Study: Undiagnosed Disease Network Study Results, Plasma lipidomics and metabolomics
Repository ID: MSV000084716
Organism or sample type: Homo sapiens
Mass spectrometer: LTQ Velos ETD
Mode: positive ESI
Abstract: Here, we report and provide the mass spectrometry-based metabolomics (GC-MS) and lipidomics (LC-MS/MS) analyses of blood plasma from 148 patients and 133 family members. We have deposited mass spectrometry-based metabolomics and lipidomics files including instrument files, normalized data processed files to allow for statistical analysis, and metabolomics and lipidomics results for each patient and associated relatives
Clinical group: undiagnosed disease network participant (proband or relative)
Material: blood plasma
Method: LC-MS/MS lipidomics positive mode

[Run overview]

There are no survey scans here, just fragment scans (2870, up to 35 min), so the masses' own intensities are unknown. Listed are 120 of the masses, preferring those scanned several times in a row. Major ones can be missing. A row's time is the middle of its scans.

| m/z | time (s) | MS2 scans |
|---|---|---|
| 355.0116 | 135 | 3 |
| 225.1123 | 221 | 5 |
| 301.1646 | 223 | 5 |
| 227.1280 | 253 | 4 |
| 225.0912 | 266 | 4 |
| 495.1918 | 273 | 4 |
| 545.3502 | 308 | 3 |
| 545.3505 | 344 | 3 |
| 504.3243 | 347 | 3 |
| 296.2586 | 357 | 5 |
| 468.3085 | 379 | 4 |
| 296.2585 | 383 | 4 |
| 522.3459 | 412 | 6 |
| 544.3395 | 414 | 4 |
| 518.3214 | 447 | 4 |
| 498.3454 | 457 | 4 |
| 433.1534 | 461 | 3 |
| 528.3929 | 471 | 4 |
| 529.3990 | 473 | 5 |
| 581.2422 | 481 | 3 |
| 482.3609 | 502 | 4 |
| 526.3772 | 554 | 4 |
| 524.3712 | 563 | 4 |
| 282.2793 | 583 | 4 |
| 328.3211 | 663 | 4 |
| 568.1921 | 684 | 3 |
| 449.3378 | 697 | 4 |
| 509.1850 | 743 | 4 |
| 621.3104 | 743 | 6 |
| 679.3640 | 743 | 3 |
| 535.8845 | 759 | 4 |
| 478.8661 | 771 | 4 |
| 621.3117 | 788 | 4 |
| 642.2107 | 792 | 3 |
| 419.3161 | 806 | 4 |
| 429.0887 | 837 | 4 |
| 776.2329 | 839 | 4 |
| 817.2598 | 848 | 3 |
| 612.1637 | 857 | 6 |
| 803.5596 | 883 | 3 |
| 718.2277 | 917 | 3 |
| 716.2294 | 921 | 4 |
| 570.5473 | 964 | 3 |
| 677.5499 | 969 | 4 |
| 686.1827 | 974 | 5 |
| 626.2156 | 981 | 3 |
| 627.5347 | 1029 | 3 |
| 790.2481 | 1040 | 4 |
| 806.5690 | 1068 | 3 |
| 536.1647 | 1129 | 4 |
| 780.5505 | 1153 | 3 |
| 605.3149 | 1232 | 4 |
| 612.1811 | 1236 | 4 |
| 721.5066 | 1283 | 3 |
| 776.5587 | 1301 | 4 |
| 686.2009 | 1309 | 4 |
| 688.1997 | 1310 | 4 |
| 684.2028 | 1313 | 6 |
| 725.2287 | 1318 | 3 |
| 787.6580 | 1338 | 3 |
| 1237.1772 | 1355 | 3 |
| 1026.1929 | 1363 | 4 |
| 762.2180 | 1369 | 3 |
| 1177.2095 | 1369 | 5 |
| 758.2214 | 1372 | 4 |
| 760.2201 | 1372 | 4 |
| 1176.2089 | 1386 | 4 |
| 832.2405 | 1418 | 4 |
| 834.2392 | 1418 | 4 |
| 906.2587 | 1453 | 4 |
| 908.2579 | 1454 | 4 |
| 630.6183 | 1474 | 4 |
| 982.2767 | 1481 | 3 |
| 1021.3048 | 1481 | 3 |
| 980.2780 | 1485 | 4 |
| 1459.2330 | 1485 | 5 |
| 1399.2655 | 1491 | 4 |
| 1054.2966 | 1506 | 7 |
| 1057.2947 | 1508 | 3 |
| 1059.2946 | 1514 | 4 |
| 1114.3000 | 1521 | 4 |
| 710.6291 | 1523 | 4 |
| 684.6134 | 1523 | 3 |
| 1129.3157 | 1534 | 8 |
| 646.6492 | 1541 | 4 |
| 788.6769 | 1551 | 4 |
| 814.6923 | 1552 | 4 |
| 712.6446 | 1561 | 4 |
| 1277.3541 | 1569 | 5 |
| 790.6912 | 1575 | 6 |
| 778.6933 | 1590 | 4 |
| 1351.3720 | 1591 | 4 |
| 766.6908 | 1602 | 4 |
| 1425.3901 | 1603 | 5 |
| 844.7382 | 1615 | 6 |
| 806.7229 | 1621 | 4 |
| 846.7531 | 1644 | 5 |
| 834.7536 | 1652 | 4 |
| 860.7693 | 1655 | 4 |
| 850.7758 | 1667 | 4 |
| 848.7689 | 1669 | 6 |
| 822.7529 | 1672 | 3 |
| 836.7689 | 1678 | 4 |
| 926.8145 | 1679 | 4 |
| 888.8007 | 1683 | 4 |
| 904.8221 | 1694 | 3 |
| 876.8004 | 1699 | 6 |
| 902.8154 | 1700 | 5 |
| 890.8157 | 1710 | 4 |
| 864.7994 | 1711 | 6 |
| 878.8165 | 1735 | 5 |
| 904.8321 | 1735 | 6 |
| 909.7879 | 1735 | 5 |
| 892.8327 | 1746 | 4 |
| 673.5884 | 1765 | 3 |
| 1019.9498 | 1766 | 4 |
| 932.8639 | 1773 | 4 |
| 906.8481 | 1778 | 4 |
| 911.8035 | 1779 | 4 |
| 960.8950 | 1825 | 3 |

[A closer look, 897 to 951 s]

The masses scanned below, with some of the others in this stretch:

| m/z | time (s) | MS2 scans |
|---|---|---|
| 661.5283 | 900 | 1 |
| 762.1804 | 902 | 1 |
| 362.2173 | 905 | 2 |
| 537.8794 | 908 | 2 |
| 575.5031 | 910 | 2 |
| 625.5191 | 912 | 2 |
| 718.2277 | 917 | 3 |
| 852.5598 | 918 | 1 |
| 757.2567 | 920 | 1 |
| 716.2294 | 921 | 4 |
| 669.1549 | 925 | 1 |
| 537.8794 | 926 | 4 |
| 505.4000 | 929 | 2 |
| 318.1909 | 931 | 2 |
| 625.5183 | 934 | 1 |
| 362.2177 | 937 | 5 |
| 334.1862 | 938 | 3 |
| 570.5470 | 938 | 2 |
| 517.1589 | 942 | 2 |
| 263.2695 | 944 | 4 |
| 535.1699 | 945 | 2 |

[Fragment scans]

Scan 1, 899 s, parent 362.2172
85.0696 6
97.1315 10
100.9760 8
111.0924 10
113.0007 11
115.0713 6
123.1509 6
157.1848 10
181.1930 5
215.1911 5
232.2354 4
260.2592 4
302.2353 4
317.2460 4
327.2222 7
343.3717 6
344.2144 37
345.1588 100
Ion formula C17H32NO7+; adduct and structure open. This scan alone may not settle the call.

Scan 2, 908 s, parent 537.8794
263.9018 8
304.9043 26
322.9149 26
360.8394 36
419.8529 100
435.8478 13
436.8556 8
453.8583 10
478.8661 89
Likely inorganic or metal-containing ion.

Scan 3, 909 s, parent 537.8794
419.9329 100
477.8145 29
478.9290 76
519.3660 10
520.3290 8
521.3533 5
Likely inorganic or metal-containing ion.

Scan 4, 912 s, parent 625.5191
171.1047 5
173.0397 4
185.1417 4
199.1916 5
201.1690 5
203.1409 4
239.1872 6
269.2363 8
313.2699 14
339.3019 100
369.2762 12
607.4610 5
Ion formula C41H69O4+; adduct and structure open. This scan alone may not settle the call.

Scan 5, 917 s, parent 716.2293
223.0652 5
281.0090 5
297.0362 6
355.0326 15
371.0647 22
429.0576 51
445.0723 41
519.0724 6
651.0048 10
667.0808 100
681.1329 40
Likely siloxane background ion. This scan alone may not settle the call.

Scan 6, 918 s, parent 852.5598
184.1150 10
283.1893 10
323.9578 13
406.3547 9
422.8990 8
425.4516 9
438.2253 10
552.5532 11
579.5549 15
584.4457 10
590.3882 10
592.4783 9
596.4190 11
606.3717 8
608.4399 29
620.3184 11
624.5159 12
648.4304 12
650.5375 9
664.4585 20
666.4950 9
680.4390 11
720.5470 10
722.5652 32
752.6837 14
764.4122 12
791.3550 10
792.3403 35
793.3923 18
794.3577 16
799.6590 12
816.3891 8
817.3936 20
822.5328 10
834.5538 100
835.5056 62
Best ion formula, uncertain: C43H83NO13P+. Another ion of the same compound would help confirm this.

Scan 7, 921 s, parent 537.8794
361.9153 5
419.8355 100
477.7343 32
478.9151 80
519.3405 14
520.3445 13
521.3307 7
Likely inorganic or metal-containing ion. This scan alone may not settle the call.

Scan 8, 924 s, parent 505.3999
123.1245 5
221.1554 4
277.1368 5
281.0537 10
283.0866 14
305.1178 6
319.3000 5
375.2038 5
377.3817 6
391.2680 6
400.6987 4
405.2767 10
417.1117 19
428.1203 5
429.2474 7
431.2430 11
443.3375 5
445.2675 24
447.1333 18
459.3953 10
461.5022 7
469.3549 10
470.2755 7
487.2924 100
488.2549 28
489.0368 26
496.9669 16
Best ion formula, uncertain: C30H53N2O4+. This scan alone may not settle the call.

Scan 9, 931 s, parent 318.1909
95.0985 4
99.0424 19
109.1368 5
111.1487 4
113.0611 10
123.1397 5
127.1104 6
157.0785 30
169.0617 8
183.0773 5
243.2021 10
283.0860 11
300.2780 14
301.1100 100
Ion formula C15H28NO6+; adduct and structure open. This scan alone may not settle the call. Some main peaks are unassigned, so the spectrum may be mixed.

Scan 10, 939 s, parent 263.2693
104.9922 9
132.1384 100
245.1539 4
Best ion formula, uncertain: C14H35N2O2+.
Peak formulas, by exact mass: 132.1384 = C7H18NO+

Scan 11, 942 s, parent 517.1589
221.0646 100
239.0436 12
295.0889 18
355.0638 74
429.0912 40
Likely siloxane background ion. This scan alone may not settle the call.

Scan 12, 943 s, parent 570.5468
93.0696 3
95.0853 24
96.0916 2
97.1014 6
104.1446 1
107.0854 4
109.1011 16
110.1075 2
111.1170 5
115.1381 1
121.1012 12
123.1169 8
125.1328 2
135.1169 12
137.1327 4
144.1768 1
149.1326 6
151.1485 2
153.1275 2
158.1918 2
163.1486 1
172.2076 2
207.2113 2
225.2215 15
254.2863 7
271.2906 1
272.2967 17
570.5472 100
By mass alone: 163.1486 C12H19+, 153.1275 C10H17O+, 151.1485 C11H19+, 149.1326 C11H17+, 137.1327 C10H17+, 135.1169 C10H15+, 125.1328 C9H17+, 123.1169 C9H15+, 121.1012 C9H13+, 111.1170 C8H15+, 109.1011 C8H13+, 107.0854 C8H11+, 97.1014 C7H13+, 95.0853 C7H11+, 93.0696 C7H9+.

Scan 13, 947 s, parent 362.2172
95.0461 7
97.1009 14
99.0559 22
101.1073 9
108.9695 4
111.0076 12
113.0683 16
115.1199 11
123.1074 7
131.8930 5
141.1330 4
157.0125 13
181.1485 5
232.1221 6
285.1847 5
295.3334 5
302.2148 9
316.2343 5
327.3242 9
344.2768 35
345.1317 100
Ion formula C17H32NO7+; adduct and structure open. This scan alone may not settle the call.

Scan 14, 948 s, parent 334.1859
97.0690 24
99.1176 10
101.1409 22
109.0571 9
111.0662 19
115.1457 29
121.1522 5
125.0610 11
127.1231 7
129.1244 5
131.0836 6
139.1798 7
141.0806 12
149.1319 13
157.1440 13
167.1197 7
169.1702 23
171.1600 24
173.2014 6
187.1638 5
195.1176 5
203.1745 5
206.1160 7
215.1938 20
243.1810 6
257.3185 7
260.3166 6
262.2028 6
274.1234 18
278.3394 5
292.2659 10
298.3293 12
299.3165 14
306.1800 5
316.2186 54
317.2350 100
By mass alone: 171.1600 C8H19N4+, 169.1702 C10H21N2+, 157.1440 C7H17N4+, 127.1231 C7H15N2+, 111.0662 C4H7N4+.

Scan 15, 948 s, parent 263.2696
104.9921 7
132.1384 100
Best ion formula, uncertain: C14H35N2O2+.
Peak formulas, by exact mass: 132.1384 = C7H18NO+

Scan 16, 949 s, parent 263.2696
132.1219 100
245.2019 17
Best ion formula, uncertain: C14H35N2O2+. This scan alone may not settle the call. Some main peaks are unassigned, so the spectrum may be mixed.

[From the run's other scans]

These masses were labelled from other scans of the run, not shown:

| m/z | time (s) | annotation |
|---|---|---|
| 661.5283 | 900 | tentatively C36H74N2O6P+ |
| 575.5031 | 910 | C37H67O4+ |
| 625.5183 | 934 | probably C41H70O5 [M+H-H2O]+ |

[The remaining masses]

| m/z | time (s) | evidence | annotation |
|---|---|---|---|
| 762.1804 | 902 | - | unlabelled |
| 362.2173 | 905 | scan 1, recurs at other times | probably C17H32NO7+ (perhaps background, or a peak's tail) |
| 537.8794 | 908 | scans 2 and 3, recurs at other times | probably an inorganic or metal-containing ion (perhaps background, or a peak's tail) |
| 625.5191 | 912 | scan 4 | probably C41H69O4+ |
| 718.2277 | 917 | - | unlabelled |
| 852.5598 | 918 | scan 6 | tentatively C43H83NO13P+ |
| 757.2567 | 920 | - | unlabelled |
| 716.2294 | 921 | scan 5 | probably a siloxane background ion |
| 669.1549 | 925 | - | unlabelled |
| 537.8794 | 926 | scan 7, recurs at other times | probably an inorganic or metal-containing ion (perhaps background, or a peak's tail) |
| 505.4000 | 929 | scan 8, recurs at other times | tentatively C30H53N2O4+ (perhaps background, or a peak's tail) |
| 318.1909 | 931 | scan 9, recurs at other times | probably C15H28NO6+ (the spectrum may be mixed) (perhaps background, or a peak's tail) |
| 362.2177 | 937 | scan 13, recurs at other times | probably C17H32NO7+ (perhaps background, or a peak's tail) |
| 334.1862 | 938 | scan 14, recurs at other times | unlabelled (perhaps background, or a peak's tail) |
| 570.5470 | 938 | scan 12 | unlabelled |
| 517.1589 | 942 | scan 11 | probably a siloxane background ion |
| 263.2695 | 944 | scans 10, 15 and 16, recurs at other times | tentatively C14H35N2O2+ (perhaps background, or a peak's tail) |
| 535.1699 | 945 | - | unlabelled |